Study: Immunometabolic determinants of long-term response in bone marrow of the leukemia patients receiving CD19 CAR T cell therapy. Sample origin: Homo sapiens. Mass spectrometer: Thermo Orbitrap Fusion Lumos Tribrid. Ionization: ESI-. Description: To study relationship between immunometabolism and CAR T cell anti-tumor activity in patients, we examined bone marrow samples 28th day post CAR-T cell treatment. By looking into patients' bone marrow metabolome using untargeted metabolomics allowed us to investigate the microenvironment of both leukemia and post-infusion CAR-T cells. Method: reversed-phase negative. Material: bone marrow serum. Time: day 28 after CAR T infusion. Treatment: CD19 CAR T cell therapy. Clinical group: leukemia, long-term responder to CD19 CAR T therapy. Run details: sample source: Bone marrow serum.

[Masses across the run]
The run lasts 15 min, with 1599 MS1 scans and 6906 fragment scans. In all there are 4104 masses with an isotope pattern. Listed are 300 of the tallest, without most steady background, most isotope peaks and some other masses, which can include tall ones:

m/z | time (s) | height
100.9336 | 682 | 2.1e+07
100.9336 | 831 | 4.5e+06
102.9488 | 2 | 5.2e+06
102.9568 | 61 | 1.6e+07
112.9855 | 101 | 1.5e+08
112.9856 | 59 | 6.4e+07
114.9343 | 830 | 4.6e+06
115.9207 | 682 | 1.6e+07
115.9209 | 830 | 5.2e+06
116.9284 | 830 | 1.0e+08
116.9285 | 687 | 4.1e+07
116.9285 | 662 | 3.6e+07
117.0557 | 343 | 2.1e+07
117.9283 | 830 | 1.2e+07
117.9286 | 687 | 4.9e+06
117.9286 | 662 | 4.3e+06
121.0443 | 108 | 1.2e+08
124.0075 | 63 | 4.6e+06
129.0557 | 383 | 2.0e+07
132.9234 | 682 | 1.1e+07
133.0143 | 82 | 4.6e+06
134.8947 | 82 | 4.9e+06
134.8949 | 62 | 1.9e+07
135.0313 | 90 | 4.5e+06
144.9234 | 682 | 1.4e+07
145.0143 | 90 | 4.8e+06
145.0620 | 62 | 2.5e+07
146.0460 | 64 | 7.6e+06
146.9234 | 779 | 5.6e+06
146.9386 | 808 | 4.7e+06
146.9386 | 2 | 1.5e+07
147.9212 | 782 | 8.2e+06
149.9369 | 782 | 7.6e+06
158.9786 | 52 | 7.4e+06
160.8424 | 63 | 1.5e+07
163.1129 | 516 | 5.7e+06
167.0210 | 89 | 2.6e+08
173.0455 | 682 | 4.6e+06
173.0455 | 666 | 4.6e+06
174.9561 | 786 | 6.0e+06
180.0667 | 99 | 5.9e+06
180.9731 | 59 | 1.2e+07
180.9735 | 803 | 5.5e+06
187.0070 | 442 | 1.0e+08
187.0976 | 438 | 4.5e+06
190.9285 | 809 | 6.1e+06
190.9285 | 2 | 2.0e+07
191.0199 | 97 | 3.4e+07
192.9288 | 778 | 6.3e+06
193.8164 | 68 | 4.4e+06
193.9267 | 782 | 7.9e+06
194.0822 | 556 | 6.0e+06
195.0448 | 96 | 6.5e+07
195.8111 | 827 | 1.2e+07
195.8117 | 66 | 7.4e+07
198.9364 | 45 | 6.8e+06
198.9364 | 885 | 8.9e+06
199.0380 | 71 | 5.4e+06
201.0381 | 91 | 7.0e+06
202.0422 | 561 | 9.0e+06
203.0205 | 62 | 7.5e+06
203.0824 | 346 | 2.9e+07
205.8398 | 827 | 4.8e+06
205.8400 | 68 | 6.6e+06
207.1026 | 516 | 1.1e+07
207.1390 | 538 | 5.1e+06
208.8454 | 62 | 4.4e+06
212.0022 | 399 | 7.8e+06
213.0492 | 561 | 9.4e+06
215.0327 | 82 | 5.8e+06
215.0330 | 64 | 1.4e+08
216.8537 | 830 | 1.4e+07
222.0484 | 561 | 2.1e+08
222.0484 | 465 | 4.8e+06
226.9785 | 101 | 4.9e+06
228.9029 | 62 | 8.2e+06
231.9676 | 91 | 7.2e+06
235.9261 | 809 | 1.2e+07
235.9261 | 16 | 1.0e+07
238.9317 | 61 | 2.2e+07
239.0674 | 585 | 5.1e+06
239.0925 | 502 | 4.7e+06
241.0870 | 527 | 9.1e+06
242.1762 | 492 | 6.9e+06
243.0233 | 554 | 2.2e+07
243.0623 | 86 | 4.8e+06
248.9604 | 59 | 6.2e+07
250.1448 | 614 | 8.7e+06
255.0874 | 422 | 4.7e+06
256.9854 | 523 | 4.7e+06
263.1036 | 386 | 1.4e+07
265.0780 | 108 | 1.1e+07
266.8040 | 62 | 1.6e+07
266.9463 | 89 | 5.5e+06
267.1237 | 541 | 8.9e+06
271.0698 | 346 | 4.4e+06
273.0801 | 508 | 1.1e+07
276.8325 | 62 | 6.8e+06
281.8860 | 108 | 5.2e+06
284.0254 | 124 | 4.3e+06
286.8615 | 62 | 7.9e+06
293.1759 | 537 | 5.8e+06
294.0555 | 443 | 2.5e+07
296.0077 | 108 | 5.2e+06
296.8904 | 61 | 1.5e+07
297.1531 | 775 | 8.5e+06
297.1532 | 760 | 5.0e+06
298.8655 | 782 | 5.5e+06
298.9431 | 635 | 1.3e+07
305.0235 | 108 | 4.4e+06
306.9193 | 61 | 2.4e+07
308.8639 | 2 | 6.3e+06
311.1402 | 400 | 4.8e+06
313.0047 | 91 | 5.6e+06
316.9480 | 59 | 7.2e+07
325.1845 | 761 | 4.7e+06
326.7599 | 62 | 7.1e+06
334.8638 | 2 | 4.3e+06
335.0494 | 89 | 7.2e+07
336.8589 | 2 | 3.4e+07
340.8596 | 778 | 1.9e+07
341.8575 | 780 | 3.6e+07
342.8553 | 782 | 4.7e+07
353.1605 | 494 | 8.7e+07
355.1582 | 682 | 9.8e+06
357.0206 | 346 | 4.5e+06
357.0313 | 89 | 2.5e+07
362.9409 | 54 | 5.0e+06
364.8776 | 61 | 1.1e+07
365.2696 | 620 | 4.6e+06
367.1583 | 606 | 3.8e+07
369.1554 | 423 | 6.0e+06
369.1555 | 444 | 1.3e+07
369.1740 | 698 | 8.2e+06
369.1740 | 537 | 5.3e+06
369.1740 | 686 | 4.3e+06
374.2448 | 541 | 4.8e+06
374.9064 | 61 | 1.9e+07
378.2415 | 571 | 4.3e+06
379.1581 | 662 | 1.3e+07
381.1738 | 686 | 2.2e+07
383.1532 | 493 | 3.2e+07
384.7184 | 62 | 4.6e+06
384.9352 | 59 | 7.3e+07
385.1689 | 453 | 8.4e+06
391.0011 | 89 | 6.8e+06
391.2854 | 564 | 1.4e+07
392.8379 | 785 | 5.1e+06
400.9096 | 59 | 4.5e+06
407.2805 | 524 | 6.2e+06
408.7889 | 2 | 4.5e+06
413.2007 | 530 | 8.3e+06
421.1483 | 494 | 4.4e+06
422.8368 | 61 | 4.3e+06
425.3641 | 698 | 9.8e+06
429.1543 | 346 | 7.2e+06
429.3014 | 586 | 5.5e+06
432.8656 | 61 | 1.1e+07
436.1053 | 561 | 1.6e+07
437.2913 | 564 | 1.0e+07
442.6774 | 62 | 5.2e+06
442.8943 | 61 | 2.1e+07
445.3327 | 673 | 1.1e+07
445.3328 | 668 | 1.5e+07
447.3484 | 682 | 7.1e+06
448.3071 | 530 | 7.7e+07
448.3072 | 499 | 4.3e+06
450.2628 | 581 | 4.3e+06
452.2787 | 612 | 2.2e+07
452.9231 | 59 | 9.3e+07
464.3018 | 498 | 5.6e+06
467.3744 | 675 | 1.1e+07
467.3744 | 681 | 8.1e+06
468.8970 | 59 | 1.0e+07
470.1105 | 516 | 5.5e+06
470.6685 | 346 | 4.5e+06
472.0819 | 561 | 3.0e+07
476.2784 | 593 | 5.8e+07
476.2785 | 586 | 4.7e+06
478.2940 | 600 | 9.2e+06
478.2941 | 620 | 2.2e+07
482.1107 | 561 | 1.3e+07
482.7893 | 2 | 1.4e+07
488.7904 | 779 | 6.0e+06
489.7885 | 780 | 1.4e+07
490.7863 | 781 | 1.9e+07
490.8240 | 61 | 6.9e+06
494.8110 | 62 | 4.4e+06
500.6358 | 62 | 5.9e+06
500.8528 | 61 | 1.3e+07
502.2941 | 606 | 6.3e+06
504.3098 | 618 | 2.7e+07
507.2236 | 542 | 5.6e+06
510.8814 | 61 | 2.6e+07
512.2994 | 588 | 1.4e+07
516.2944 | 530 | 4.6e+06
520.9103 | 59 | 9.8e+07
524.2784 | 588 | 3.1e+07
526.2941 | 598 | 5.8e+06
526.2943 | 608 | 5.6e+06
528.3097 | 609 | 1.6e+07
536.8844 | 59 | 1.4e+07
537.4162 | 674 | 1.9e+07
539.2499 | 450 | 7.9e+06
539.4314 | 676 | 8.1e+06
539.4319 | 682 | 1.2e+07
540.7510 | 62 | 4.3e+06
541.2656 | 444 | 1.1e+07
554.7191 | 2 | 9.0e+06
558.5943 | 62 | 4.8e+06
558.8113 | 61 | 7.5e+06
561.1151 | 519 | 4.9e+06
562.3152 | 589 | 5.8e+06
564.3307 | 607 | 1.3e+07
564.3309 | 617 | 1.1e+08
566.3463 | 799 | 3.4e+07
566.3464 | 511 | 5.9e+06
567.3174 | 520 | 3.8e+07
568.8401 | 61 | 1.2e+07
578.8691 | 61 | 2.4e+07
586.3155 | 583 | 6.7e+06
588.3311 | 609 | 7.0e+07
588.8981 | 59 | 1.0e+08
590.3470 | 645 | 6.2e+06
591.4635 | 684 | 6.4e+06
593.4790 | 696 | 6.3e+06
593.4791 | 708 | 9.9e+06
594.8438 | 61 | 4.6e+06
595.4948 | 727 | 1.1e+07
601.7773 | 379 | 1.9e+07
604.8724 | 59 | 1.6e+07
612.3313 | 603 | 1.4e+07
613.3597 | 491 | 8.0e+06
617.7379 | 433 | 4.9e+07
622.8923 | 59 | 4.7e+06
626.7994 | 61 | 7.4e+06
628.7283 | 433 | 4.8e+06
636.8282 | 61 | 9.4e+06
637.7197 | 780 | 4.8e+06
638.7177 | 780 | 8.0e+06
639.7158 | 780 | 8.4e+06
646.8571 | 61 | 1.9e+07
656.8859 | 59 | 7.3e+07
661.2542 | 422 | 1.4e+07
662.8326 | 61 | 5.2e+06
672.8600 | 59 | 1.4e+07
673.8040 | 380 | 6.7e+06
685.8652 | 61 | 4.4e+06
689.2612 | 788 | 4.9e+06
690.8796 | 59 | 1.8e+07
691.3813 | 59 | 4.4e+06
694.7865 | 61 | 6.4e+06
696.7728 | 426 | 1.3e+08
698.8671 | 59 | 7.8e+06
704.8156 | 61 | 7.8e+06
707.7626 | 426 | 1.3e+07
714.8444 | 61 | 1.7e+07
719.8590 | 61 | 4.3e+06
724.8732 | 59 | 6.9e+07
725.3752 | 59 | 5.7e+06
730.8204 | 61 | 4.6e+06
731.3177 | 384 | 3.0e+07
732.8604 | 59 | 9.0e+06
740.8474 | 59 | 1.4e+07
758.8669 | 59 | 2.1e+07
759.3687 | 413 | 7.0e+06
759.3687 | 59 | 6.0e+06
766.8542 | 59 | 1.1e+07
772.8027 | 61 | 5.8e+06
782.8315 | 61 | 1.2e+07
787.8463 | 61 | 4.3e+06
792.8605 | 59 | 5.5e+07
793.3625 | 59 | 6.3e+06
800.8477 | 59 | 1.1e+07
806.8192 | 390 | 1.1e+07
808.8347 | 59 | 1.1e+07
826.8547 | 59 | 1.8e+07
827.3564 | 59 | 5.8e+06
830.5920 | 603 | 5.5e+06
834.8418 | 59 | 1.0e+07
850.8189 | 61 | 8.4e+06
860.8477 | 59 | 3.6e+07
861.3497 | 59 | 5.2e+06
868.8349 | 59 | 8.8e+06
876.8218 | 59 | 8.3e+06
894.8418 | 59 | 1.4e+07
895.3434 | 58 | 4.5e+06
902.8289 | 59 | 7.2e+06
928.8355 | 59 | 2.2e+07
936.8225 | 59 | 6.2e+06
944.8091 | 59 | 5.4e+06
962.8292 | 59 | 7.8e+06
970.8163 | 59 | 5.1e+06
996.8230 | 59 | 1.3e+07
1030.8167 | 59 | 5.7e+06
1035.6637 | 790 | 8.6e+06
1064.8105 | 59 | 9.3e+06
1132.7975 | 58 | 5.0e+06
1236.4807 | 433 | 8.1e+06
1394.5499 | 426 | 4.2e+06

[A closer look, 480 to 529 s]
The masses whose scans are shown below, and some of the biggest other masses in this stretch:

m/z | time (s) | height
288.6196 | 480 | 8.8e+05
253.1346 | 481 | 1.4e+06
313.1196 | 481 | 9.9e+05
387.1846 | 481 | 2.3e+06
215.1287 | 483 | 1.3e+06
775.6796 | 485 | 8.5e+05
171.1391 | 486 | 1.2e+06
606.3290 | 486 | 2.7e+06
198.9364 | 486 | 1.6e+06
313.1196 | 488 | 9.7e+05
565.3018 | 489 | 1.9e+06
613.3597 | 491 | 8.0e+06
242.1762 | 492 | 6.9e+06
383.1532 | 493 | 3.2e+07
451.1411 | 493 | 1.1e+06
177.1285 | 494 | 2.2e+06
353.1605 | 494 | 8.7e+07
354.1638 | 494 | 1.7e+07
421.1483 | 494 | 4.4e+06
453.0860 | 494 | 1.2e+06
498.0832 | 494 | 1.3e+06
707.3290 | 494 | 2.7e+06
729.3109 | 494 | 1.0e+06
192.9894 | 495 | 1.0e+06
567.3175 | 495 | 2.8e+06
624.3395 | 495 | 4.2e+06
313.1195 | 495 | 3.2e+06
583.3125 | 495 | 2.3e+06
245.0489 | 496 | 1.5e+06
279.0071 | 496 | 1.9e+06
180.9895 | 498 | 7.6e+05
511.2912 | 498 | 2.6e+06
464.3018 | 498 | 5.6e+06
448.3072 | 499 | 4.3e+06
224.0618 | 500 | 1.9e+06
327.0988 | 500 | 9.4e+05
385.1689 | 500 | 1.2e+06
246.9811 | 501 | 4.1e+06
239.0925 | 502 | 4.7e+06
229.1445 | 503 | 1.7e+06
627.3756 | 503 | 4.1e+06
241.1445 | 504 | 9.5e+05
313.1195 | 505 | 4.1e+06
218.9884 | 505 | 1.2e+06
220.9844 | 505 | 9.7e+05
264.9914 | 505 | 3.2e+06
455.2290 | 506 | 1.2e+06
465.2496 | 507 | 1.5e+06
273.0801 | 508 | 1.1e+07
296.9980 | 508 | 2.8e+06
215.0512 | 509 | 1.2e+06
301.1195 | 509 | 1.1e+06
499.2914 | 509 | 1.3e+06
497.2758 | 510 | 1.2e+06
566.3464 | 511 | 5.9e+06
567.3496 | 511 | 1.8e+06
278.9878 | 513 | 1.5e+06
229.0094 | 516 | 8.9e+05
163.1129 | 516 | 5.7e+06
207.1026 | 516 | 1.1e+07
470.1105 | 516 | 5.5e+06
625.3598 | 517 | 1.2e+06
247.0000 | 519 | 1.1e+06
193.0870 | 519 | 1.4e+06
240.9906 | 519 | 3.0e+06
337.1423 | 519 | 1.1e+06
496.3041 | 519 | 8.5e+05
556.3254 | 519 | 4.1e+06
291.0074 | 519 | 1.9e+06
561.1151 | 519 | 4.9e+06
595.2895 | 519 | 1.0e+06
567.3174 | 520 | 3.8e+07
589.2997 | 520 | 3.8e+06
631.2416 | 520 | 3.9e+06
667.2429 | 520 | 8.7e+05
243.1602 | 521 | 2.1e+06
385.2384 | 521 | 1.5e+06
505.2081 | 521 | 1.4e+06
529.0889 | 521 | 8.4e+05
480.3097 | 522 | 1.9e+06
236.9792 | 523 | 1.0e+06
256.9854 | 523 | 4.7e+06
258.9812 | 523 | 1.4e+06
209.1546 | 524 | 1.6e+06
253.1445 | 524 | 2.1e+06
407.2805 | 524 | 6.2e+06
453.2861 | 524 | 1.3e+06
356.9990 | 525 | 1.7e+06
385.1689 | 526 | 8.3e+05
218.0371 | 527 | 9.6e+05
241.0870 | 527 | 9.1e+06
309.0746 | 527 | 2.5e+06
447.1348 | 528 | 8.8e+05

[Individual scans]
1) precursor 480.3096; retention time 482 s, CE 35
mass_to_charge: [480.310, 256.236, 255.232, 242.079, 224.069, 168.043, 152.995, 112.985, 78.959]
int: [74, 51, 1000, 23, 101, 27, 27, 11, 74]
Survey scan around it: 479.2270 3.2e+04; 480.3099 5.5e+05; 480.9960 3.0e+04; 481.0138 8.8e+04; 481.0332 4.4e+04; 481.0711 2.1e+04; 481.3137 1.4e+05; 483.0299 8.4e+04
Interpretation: Ion C23H47NO7P-, likely [M-H]- of C23H48NO7P; structure open. (p = 0.99). Likely class: Glycerophospholipids.
Peak formulas, by exact mass: 78.959 O3P-; 224.069 C7H15NO5P-; 255.232 C16H31O2-; 480.310 precursor

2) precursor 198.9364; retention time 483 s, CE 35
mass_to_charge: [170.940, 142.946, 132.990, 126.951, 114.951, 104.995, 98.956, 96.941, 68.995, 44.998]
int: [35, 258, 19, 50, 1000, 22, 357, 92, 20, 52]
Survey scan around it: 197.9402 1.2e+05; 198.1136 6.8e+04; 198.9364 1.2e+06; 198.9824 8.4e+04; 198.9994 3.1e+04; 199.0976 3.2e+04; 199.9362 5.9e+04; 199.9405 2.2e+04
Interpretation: Reads as inorganic or metal-containing ion. (p = 0.80)

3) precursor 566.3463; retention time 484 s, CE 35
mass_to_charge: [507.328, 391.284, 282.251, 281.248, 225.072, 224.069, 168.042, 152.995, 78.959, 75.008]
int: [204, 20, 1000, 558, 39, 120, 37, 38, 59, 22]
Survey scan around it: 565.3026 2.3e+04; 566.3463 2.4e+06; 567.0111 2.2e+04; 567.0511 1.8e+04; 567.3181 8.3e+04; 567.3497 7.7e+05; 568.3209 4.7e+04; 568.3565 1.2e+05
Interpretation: Composition C27H53NO9P-; not identified further. Some main peaks are unassigned, so the spectrum may be mixed.

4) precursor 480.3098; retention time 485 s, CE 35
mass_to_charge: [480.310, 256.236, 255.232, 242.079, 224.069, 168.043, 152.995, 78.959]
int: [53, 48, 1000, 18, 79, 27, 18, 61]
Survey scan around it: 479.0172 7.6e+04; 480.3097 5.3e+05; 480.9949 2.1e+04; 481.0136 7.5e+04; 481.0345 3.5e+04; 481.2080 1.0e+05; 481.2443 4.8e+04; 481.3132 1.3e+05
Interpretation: Ion C23H47NO7P-, likely [M-H]- of C23H48NO7P; structure open. (p = 0.99). Likely class: Glycerophospholipids.
Peak formulas, by exact mass: 78.959 O3P-; 224.069 C7H15NO5P-; 255.232 C16H31O2-; 480.310 precursor

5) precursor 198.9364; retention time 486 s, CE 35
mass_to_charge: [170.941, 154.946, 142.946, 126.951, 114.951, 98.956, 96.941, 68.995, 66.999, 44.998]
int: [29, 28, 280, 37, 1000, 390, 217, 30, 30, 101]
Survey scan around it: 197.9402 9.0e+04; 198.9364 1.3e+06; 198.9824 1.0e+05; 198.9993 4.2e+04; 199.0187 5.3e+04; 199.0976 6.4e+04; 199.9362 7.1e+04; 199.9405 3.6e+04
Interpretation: Reads as inorganic or metal-containing ion. (p = 0.80)

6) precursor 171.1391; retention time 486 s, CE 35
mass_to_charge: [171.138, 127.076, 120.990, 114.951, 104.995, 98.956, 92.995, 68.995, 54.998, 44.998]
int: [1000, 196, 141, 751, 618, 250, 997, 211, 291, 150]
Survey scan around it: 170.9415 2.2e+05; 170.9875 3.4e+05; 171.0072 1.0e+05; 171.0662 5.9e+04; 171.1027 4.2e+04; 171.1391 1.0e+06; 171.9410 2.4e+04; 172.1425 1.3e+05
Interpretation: Tentative composition C10H19O2-. Some main peaks are unassigned, so the spectrum may be mixed.

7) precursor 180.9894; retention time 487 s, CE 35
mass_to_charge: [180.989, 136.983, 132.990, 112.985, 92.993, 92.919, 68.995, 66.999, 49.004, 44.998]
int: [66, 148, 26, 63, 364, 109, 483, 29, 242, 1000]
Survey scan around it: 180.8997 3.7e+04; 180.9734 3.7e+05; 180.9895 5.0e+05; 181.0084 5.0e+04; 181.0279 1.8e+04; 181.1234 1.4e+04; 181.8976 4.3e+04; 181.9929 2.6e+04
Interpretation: Composition C4F7-; not identified further. Another ion of the same compound would help confirm this. Some main peaks are unassigned, so the spectrum may be mixed.

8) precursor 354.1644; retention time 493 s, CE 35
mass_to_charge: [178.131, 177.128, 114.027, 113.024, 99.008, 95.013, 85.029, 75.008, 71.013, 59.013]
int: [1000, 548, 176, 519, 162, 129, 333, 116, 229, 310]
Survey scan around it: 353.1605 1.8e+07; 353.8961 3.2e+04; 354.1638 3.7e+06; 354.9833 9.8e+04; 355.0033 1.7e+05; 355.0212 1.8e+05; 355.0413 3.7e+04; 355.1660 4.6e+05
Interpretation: Ion C18H25O7-, likely [M-H]- of C18H26O7; structure open. (p = 0.92) Likely class: Organooxygen compounds. What was isolated is the M+1 isotope of that ion.

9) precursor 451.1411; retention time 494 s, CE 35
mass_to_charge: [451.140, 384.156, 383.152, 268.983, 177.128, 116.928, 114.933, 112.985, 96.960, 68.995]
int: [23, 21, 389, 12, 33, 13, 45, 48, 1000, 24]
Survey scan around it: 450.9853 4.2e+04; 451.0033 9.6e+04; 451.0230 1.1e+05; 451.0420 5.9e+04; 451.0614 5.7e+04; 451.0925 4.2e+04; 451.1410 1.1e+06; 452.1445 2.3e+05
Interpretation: Tentative composition C20H28NaO8S-. Another ion of the same compound would help confirm this. (p = 0.72).
Peak formulas, by exact mass: 96.960 HO4S-; 112.985 C2H2NaO4-; 383.152 C19H27O6S- (CHNaO2 lost); 451.140 precursor

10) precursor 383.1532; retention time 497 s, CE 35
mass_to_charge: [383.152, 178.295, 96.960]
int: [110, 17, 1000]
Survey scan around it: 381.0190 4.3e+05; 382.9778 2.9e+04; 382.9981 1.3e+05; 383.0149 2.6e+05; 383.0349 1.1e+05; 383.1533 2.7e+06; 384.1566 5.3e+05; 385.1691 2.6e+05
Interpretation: Ion C19H27O6S-, likely [M-H]- of C19H28O6S; structure open. (p = 0.76). Likely class: Steroids and steroid derivatives. A better scan would help confirm this.
Peak formulas, by exact mass: 96.960 HO4S-; 383.152 precursor
Chance of each structure for C19H28O6S [M-H]-: 3beta-sulfooxy-16alpha-hydroxy-androst-5-en-17-one, CC12CCC3C(CC=C4CC(OS(=O)(=O)O)CCC43C)C1CC(O)C2=O (18%); CC12CCC3C(C(O)C=C4CC(OS(=O)(=O)O)CCC43C)C1CCC2=O (7%); CC12CCC3C(CC=C4CC(O)(OS(=O)(=O)O)CCC43C)C1CCC2=O (3%); 11-ketoetiocholanolone sulfate, CC12CC(=O)C3C(CCC4CC(OS(=O)(=O)O)CCC43C)C1CCC2=O (3%); 19-hydroxy-17-oxoandrost-5-en-3-yl sulfuric acid, CC12CCC3C(CC=C4CC(OS(=O)(=O)O)CCC43CO)C1CCC2=O (3%); something else (66%)

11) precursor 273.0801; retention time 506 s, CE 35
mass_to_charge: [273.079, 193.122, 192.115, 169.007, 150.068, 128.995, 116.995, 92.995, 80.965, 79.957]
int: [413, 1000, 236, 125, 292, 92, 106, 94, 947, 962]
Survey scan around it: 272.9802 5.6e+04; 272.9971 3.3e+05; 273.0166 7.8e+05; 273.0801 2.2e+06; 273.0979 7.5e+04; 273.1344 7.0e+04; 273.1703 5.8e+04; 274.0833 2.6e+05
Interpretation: Ion C12H17O5S-, likely [M-H]- of C12H18O5S; structure open. (p = 0.99). Likely class: Organic sulfuric acids and derivatives.
Peak formulas, by exact mass: 80.965 HO3S- (C12H16O2 lost); 150.068 C9H10O2-•; 192.115 C12H16O2-•; 193.122 C12H17O2- (SO3 lost); 273.079 precursor
Chance of each structure for C12H18O5S [M-H]-: [4-hydroxy-3,5-di(propan-2-yl)phenyl] hydrogen sulfate, CC(C)c1cc(OS(=O)(=O)O)cc(C(C)C)c1O (9%); CC(C)c1cc(OS(=O)(=O)O)c(C(C)C)cc1O (in silico) (5%); CC(C)c1cc(O)cc(C(C)C)c1OS(=O)(=O)O (in silico) (3%); something else (83%)

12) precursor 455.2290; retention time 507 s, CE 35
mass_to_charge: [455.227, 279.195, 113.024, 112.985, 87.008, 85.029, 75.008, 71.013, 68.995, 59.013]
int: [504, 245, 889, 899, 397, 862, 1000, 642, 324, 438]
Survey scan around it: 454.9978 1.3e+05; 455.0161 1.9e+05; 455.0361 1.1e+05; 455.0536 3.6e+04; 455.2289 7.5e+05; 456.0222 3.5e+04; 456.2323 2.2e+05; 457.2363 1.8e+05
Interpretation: Ion C23H35O9-, likely [M-H]- of C23H36O9; structure open. (p = 0.96).
Peak formulas, by exact mass: 59.013 C2H3O2-; 71.013 C3H3O2-; 75.008 C2H3O3-; 85.029 C4H5O2-; 87.008 C3H3O3-; 113.024 C5H5O3-; 279.195 C17H27O3- (C6H8O6 lost); 455.227 precursor

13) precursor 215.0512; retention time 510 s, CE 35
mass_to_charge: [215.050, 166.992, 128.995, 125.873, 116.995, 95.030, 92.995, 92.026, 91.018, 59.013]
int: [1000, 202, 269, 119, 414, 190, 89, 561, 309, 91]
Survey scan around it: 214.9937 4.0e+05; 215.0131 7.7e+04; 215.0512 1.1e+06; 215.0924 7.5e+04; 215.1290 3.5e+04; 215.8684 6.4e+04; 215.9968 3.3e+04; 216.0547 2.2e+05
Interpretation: Ion C13H8FO2-, likely [M-H]- of C13H9FO2; structure open.

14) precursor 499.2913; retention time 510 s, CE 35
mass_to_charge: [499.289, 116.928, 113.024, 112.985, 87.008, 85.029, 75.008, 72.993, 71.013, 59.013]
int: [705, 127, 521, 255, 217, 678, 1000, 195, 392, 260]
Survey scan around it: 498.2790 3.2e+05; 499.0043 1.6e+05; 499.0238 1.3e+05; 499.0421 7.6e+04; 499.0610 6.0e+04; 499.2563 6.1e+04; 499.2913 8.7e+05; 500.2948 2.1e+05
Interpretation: Ion C26H43O9-, likely [M-H]- of C26H44O9; structure open. (p = 0.86).
Peak formulas, by exact mass: 59.013 C2H3O2-; 71.013 C3H3O2-; 72.993 C2HO3-; 75.008 C2H3O3-; 85.029 C4H5O2-; 87.008 C3H3O3-; 113.024 C5H5O3-; 499.289 precursor

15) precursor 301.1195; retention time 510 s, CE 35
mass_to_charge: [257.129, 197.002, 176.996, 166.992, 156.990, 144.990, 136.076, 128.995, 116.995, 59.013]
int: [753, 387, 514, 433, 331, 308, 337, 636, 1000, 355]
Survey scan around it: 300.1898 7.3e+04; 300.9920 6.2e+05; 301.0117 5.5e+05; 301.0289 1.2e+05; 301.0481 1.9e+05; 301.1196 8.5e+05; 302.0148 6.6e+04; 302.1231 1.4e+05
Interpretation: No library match. Formula: undetermined. Neutral losses: CO2 to 257.129. The spectrum may be mixed.

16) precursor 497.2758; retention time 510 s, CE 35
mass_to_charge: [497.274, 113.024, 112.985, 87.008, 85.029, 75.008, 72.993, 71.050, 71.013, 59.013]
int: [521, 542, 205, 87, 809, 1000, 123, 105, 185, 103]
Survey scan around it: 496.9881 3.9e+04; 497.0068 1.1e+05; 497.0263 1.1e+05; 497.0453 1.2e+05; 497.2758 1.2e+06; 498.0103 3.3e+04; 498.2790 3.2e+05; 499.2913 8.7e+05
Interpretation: Ion C26H41O9-, likely [M-H]- of C26H42O9; structure open. (p = 0.94).
Peak formulas, by exact mass: 59.013 C2H3O2-; 71.013 C3H3O2-; 71.050 C4H7O-; 72.993 C2HO3-; 75.008 C2H3O3-; 85.029 C4H5O2-; 87.008 C3H3O3-; 113.024 C5H5O3-; 497.274 precursor

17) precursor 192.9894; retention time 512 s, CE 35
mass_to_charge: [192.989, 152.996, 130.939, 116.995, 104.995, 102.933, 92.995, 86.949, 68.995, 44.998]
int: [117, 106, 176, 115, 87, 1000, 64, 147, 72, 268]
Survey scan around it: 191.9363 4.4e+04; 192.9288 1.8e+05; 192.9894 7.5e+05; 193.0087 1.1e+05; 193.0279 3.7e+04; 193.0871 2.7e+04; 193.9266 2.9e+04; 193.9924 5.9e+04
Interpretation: Tentative composition C5F7-. Another ion of the same compound would help confirm this. Some main peaks are unassigned, so the spectrum may be mixed.

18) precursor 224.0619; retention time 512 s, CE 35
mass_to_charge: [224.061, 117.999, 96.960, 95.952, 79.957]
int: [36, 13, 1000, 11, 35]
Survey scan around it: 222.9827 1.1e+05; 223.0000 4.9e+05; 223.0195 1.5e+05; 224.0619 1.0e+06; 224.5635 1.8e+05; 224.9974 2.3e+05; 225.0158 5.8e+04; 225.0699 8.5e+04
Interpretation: Reads as multiply charged ion. Another ion of the same compound would help confirm this. (p = 0.90)

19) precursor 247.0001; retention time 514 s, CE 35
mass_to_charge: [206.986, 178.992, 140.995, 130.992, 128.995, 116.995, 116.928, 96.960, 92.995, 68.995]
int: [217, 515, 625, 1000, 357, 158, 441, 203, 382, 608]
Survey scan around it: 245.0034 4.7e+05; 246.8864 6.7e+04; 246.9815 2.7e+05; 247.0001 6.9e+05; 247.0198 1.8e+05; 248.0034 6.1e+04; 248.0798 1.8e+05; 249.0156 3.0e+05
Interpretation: Ion C8H2F7O-, likely [M-H]- of C8H3F7O; structure open. A better scan would help confirm this. (p = 0.86).
Peak formulas, by exact mass: 68.995 CF3- (C7H2F4O lost); 92.995 C3F3- (C5H2F4O lost); 116.995 C5F3- (C3H2F4O lost)
Chance of each structure for C8H3F7O [M-H]-: 4-fluoro-3,5-bis(trifluoromethyl)phenol, Oc1cc(C(F)(F)F)c(F)c(C(F)(F)F)c1 (8%); 2-fluoro-3,5-bis(trifluoromethyl)phenol, Oc1cc(C(F)(F)F)cc(C(F)(F)F)c1F (6%); 3-fluoro-4,5-bis(trifluoromethyl)phenol, Oc1cc(F)c(C(F)(F)F)c(C(F)(F)F)c1 (6%); 2-fluoro-3,4-bis(trifluoromethyl)phenol, Oc1ccc(C(F)(F)F)c(C(F)(F)F)c1F (4%); 3-fluoro-2,5-bis(trifluoromethyl)phenol, Oc1cc(C(F)(F)F)cc(F)c1C(F)(F)F (4%); something else (72%)

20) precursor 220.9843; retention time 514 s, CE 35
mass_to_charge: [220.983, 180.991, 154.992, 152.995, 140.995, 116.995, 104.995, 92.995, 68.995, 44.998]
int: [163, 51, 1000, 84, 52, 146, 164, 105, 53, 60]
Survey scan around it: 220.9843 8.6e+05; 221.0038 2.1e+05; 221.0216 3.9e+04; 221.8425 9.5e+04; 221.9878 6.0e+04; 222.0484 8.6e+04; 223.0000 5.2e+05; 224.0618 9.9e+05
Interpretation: Tentative composition C6F7O-. Another ion of the same compound would help confirm this. (p = 0.83).
Peak formulas, by exact mass: 68.995 CF3- (C5F4O lost); 92.995 C3F3- (C3F4O lost); 104.995 C4F3- (C2F4O lost); 116.995 C5F3- (CF4O lost); 154.992 C5F5- (CF2O lost); 220.983 precursor

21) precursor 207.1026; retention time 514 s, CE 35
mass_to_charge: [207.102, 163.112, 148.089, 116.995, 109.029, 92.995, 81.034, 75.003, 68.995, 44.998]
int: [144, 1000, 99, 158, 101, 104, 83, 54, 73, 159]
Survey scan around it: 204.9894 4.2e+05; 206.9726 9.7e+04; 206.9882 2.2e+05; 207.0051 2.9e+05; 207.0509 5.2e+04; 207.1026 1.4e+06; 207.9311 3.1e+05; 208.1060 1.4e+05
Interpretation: Ion C12H15O3-, likely [M-H]- of C12H16O3; structure open. (p = 0.82).
Peak formulas, by exact mass: 44.998 CHO2- (C11H14O lost); 81.034 C5H5O- (C7H10O2 lost); 109.029 C6H5O2- (C6H10O lost); 163.112 C11H15O- (CO2 lost); 207.102 precursor
Chance of each structure for C12H16O3 [M-H]-: 3-hydroxy-2-methyl-5-pentylcyclohexa-2,5-diene-1,4-dione, CCCCCC1=CC(=O)C(C)=C(O)C1=O (8%); CCC(C)CC(=O)c1cc(O)ccc1O (in silico) (5%); 1-(2,5-dihydroxyphenyl)-2,3-dimethylbutan-1-one, CC(C)C(C)C(=O)c1cc(O)ccc1O (4%); something else (83%)

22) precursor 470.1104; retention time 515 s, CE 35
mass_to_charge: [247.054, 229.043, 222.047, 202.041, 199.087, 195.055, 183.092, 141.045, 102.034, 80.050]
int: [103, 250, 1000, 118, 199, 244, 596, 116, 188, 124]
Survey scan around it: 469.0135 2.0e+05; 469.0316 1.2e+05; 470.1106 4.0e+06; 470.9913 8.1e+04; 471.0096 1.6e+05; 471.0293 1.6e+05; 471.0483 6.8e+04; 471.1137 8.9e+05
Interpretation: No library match. Formula: undetermined.

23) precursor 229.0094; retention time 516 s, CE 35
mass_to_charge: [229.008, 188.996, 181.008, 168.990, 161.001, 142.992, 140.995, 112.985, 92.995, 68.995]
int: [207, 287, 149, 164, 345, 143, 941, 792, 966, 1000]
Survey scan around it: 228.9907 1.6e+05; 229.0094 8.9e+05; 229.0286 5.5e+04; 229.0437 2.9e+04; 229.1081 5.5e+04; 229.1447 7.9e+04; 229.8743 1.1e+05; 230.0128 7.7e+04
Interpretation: Composition C8H3F6O-; not identified further. (p = 0.91).
Peak formulas, by exact mass: 68.995 CF3- (C7H3F3O lost); 92.995 C3F3- (C5H3F3O lost); 142.992 C4F5- (C4H3FO lost); 161.001 C7HF4- (CH2F2O lost); 229.008 precursor

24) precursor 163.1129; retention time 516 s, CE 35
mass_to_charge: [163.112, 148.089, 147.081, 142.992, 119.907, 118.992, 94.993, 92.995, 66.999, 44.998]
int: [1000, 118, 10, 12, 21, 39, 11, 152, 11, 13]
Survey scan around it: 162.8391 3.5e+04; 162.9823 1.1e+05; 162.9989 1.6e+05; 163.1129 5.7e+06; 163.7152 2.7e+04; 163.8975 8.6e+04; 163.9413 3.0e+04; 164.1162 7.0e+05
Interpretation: Ion C11H15O-, likely [M-H]- of C11H16O; structure open.

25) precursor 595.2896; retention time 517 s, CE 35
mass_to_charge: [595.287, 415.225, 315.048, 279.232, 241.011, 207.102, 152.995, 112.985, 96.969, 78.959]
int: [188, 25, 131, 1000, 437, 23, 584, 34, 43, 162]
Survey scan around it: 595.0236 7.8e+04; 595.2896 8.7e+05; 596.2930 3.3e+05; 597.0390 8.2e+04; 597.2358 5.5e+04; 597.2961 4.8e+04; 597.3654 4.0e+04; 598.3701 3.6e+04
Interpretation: LPI 18:2, C27H49O12P, [M-H]-; lysophosphatidylinositol by its class-specific fragments.
Peak formulas, by exact mass: 78.959 O3P-; 96.969 H2O4P-; 152.995 C3H6O5P-; 241.011 C6H10O8P-; 279.232 C18H31O2-; 315.048 C9H16O10P-; 595.287 precursor

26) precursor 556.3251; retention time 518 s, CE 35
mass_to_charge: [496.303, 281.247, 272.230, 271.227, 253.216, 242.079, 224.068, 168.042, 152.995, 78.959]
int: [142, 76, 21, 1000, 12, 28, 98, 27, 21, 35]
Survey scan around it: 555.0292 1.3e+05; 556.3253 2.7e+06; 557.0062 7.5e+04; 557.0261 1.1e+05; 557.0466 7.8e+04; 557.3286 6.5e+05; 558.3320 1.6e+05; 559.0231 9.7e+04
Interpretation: A weak lead: LPC 16:0;O, C24H50NO8P, [M+HCOO]-. (p = 0.83).
Peak formulas, by exact mass: 224.068 C7H15NO5P-; 271.227 C16H31O3-; 281.247 C18H33O2-; 496.303 C23H47NO8P- (C2H4O2 lost)

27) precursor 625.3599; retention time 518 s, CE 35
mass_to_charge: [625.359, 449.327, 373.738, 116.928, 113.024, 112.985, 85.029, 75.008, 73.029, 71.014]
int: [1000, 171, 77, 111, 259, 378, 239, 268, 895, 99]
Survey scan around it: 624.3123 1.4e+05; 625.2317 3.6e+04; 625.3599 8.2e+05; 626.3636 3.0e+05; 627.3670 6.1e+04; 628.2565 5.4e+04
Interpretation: Ion C33H53O11-, likely [M-H]- of C33H54O11; structure open. (p = 0.90).
Peak formulas, by exact mass: 71.014 C3H3O2-; 73.029 C3H5O2-; 75.008 C2H3O3-; 85.029 C4H5O2-; 113.024 C5H5O3-; 625.359 precursor

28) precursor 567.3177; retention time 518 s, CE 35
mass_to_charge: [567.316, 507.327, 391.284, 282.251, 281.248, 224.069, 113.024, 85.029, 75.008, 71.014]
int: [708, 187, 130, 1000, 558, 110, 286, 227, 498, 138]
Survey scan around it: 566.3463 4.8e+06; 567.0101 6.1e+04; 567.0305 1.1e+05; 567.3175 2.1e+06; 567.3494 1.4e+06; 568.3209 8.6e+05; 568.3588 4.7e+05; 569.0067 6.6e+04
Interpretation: Ion C30H47O10-, likely [M-H]- of C30H48O10; structure open. (p = 0.93). Likely class: Steroids and steroid derivatives.
Peak formulas, by exact mass: 71.014 C3H3O2-; 75.008 C2H3O3-; 85.029 C4H5O2-; 113.024 C5H5O3-; 224.069 C11H12O5-•; 281.248 C18H33O2-; 391.284 C24H39O4- (C6H8O6 lost); 567.316 precursor
Chance of each structure for C30H48O10 [M-H]-: CC(CCC(=O)O)C1CCC2C3C(O)CC4CC(OC5OC(C(=O)O)C(O)C(O)C5O)CCC4(C)C3CCC12C (10%); hyodeoxycholate 6-O-(beta-glucuronate), CC(CCC(=O)O)C1CCC2C3CC(OC4OC(C(=O)O)C(O)C(O)C4O)C4CC(O)CCC4(C)C3CCC12C (7%); deoxycholic acid 3-glucuronide, CC(CCC(=O)O)C1CCC2C3CCC4CC(OC5OC(C(=O)O)C(O)C(O)C5O)CCC4(C)C3CC(O)C12C (3%); something else (80%)

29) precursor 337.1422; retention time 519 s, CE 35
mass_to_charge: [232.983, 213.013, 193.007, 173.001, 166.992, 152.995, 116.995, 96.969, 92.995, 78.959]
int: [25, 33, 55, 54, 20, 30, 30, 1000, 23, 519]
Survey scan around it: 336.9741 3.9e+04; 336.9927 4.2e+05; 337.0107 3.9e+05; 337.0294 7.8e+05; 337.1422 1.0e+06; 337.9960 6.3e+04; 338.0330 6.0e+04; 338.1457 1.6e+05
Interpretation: Ion C14H26O7P-, likely [M-H]- of C14H27O7P; structure open. (p = 0.93).
Peak formulas, by exact mass: 78.959 O3P-; 96.969 H2O4P-

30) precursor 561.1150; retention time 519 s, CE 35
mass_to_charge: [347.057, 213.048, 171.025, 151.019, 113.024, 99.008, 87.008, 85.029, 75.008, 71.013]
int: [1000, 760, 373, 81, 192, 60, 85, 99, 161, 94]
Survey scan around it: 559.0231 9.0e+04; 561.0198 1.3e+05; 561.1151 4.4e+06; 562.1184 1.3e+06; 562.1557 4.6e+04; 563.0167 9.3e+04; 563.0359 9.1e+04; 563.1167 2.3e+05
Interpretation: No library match. Formula: undetermined.

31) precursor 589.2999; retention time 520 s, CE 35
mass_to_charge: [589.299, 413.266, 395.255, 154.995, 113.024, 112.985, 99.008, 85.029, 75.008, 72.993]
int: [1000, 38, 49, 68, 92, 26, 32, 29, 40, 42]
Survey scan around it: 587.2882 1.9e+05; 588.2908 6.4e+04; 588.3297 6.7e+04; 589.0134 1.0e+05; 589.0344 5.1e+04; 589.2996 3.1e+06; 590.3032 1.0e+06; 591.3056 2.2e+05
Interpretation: Comes out with scan 28, and the two masses fit one molecule, C30H48O10, as [M-H]- there and [M+Na-2H]- here. The ion is then C30H46NaO10-.
Peak formulas, by exact mass: 72.993 C2HO3-; 75.008 C2H3O3-; 85.029 C4H5O2-; 99.008 C4H3O3-; 112.985 C2H2NaO4-; 113.024 C5H5O3-; 154.995 C4H4NaO5-; 395.255 C24H36NaO3- (C6H10O7 lost); 589.299 precursor

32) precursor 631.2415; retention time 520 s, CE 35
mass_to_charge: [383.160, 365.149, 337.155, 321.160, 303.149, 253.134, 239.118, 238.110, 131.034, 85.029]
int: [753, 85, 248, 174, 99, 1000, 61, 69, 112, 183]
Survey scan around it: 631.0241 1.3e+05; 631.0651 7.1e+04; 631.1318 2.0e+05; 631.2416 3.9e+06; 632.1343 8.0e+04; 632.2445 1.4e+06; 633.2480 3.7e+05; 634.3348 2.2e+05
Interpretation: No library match. Tentative formulas, best first: C33H35N4O9- 0.20.

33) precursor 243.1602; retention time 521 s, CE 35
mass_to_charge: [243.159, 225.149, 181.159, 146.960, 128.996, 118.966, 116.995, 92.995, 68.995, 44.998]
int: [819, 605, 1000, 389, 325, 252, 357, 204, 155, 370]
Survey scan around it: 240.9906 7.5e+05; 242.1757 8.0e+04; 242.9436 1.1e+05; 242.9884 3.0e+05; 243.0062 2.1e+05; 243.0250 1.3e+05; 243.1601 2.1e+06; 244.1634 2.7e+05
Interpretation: Ion C13H23O4-, likely [M-H]- of C13H24O4; structure open.

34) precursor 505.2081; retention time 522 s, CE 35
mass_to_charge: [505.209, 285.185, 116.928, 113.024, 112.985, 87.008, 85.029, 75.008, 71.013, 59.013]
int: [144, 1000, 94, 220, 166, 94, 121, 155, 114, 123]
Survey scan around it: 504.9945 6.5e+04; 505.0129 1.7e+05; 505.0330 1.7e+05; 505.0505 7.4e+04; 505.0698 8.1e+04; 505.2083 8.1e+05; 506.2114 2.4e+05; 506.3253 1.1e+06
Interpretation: Ion C26H33O10-, likely [M-H]- of C26H34O10; structure open. (p = 0.87).
Peak formulas, by exact mass: 59.013 C2H3O2-; 71.013 C3H3O2-; 75.008 C2H3O3-; 85.029 C4H5O2-; 87.008 C3H3O3-; 113.024 C5H5O3-; 285.185 C19H25O2-; 505.209 precursor

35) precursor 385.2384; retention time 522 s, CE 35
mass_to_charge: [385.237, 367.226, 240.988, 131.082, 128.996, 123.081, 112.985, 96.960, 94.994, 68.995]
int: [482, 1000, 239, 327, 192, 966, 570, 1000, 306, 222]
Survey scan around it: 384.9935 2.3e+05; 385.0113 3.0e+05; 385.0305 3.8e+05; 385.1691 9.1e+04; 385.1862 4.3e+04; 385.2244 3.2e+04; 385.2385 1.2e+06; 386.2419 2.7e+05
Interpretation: Composition C24H33O4-; not identified further. Some main peaks are unassigned, so the spectrum may be mixed.

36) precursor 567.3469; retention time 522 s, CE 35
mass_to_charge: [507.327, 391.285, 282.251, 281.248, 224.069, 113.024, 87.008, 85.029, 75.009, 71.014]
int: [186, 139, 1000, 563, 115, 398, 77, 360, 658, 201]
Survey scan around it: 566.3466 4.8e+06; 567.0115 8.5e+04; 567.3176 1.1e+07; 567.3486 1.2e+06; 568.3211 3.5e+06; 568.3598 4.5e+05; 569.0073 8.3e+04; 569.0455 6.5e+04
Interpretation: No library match. Formula: undetermined. The spectrum may be mixed.

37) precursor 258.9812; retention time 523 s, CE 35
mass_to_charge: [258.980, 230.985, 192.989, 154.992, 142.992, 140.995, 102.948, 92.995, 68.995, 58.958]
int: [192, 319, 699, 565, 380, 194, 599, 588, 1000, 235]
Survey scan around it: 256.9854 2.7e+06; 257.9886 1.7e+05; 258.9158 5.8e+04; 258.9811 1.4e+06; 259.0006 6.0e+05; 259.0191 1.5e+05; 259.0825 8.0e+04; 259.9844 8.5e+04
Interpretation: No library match. Formula: undetermined. Neutral losses: CO to 230.985.

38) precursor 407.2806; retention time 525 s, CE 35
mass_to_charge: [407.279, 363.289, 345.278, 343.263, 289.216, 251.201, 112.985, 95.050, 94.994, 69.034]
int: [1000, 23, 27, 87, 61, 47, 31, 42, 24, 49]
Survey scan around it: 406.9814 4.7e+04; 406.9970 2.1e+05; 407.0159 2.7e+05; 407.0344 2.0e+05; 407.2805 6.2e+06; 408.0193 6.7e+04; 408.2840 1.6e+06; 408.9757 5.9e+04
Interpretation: C24H40O5, [M-H]-: cholic acid or an isomer (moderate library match). CC(CCC(=O)O)C1CCC2C3C(O)CC4CC(O)CCC4(C)C3CC(O)C12C.
Peak formulas, by exact mass: 69.034 C4H5O-; 95.050 C6H7O-; 251.201 C16H27O2- (C8H12O3 lost); 289.216 C19H29O2- (C5H10O3 lost); 343.263 C23H35O2- (CH2O2 + H2O lost); 345.278 C23H37O2- (CH2O3 lost); 363.289 C23H39O3- (CO2 lost); 407.279 precursor

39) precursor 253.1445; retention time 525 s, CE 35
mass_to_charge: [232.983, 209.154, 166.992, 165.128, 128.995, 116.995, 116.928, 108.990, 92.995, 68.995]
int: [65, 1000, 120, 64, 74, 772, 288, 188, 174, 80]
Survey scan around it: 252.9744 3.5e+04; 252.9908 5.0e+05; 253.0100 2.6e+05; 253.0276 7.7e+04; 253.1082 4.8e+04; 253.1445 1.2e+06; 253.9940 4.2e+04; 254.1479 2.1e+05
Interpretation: Tentatively C=C1C(=O)OC(CCCCCCCC)C1C(=O)O (C14H22O4, [M-H]-). Some main peaks are unassigned, so the spectrum may be mixed.

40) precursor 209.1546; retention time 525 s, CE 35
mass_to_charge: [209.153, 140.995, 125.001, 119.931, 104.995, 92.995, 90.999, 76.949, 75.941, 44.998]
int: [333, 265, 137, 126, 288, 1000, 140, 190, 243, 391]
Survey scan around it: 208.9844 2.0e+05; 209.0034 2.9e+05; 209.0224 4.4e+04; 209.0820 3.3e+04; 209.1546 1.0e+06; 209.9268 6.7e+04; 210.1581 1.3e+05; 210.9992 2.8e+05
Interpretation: Composition C13H21O2-; not identified further. Possibly formed in the source. Some main peaks are unassigned, so the spectrum may be mixed.

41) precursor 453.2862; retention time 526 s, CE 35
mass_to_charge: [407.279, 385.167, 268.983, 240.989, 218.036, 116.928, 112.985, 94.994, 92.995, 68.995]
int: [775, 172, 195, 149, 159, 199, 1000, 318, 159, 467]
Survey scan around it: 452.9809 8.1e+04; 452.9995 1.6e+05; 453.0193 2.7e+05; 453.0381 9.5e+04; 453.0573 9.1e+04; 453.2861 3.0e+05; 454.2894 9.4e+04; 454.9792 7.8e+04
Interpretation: Appears at about the same time as scan 38, and the two masses fit one molecule, C24H40O5, as [M-H]- there and [M+HCOO]- here. So this ion is probably C25H41O7-.

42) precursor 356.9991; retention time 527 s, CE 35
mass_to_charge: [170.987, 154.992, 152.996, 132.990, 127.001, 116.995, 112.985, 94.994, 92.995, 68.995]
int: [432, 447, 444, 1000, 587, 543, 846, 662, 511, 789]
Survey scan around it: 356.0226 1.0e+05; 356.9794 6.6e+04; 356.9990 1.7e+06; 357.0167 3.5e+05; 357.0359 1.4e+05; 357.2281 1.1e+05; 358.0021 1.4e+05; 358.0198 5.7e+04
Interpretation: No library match. Formula: undetermined.

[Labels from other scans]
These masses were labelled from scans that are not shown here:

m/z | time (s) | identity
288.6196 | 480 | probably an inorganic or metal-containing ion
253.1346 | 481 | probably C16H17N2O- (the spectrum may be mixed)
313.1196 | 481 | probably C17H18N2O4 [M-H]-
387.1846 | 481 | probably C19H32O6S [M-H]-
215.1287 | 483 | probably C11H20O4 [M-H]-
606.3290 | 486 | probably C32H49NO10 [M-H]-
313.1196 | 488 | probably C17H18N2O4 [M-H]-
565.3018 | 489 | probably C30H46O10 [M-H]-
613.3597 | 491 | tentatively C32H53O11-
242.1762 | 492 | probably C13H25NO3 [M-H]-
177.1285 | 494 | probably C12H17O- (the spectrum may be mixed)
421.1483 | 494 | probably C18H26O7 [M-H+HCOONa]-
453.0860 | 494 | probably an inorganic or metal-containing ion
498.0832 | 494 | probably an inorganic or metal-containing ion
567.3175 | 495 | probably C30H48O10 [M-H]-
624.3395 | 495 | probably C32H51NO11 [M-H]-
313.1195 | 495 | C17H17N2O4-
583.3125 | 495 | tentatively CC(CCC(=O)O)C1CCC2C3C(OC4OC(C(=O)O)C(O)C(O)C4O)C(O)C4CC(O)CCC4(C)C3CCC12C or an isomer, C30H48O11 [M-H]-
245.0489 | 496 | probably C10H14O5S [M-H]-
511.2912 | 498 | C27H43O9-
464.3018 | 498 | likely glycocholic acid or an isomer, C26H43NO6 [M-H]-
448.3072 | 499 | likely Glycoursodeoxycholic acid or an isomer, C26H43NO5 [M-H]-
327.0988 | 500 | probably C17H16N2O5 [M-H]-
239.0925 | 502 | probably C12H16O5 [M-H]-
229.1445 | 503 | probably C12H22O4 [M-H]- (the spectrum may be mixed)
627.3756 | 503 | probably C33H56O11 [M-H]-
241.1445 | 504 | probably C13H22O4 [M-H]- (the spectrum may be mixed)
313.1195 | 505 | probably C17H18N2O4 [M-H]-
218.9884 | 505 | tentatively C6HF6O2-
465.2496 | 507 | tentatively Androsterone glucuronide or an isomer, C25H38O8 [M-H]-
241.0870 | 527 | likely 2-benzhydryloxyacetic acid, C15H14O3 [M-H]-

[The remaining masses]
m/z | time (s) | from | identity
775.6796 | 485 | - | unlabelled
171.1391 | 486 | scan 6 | tentatively C10H19O2- (the spectrum may be mixed)
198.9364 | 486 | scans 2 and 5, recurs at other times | probably an inorganic or metal-containing ion (perhaps background, or a peak's tail)
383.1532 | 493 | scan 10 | probably C19H28O6S [M-H]-
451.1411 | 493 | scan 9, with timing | probably [M-H+HCOONa]- of the molecule that gives 383.1532 (C19H28O6S)
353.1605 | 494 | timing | probably [M-H]- of the molecule that gives 421.1483 (C18H26O7)
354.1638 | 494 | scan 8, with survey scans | probably an isotope peak of 353.1605
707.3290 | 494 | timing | probably [2M-H]- of the molecule that gives 421.1483 (C18H26O7)
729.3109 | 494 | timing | probably [2M+Na-2H]- of the molecule that gives 421.1483 (C18H26O7)
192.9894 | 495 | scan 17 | tentatively C5F7- (the spectrum may be mixed)
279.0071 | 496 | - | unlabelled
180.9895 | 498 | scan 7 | probably C4F7- (the spectrum may be mixed)
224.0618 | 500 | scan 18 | probably a multiply charged ion
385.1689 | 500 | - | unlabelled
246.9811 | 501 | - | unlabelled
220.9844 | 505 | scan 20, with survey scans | probably an isotope peak of 218.9884, and not the ion that its scan alone suggests
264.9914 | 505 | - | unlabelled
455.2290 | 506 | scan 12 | probably C23H36O9 [M-H]-
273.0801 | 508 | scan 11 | probably C12H18O5S [M-H]-
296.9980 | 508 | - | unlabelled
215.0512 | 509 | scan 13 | probably C13H9FO2 [M-H]-
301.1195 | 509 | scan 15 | unlabelled
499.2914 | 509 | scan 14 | probably C26H44O9 [M-H]-
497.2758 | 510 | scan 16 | probably C26H42O9 [M-H]-
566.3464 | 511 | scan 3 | probably C27H53NO9P- (the spectrum may be mixed)
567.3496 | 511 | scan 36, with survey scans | probably an isotope peak of 566.3464
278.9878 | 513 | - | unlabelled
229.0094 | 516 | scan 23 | C8H3F6O-
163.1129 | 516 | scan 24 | probably C11H16O [M-H]-
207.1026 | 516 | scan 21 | probably C12H16O3 [M-H]-
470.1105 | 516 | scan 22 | unlabelled
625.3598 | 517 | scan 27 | probably C33H54O11 [M-H]-
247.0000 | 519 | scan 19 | probably C8H3F7O [M-H]-
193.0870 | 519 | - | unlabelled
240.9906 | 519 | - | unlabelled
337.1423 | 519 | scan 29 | probably C14H27O7P [M-H]-
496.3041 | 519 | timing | probably an in-source fragment of the molecule that gives 556.3254 (tentatively LPC 16:0;O)
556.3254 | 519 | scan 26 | tentatively LPC 16:0;O, C24H50NO8P [M+HCOO]-
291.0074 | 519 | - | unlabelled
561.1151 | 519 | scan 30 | unlabelled
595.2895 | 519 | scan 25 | LPI 18:2, C27H49O12P [M-H]-
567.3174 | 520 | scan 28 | probably C30H48O10 [M-H]-
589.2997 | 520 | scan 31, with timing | probably [M+Na-2H]- of the molecule that gives 567.3174 (C30H48O10)
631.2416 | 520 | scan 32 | unlabelled
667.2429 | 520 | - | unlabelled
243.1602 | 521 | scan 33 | probably C13H24O4 [M-H]-
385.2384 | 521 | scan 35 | probably C24H33O4- (the spectrum may be mixed)
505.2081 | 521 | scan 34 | probably C26H34O10 [M-H]-
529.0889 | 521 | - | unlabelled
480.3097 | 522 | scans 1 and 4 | probably C23H48NO7P [M-H]-
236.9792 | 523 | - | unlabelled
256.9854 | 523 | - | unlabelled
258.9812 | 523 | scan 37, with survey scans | probably an isotope peak of 256.9854
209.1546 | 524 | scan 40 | probably C13H21O2- (the spectrum may be mixed)
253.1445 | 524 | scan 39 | tentatively C=C1C(=O)OC(CCCCCCCC)C1C(=O)O, C14H22O4 [M-H]- (the spectrum may be mixed)
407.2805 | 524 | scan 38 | tentatively cholic acid or an isomer, C24H40O5 [M-H]-
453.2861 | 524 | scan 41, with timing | probably [M+HCOO]- of the molecule that gives 407.2805 (tentatively cholic acid or an isomer)
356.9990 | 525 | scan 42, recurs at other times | unlabelled (perhaps background, or a peak's tail)
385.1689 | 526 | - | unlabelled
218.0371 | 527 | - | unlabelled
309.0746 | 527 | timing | probably [M-H+HCOONa]- of the molecule that gives 241.0870 (likely 2-benzhydryloxyacetic acid)
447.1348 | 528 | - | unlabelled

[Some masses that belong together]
- At 493 s, 2 masses probably come from one molecule, C19H28O6S: 383.1532 [M-H]- and 451.1411 [M-H+HCOONa]-.
- At 494 s, 4 masses probably come from one molecule, C18H26O7: 421.1483 [M-H+HCOONa]-, 353.1605 [M-H]-, 707.3290 [2M-H]- and 729.3109 [2M+Na-2H]-.
- At 519 s, 2 masses probably come from one molecule, tentatively LPC 16:0;O (C24H50NO8P): 556.3254 [M+HCOO]- and 496.3041 fragment.
- At 520 s, 2 masses probably come from one molecule, C30H48O10: 567.3174 [M-H]- and 589.2997 [M+Na-2H]-.
- At 524 s, 2 masses probably come from one molecule, tentatively cholic acid or an isomer (C24H40O5): 407.2805 [M-H]- and 453.2861 [M+HCOO]-.
- At 527 s, 2 masses probably come from one molecule, likely 2-benzhydryloxyacetic acid (C15H14O3): 241.0870 [M-H]- and 309.0746 [M-H+HCOONa]-.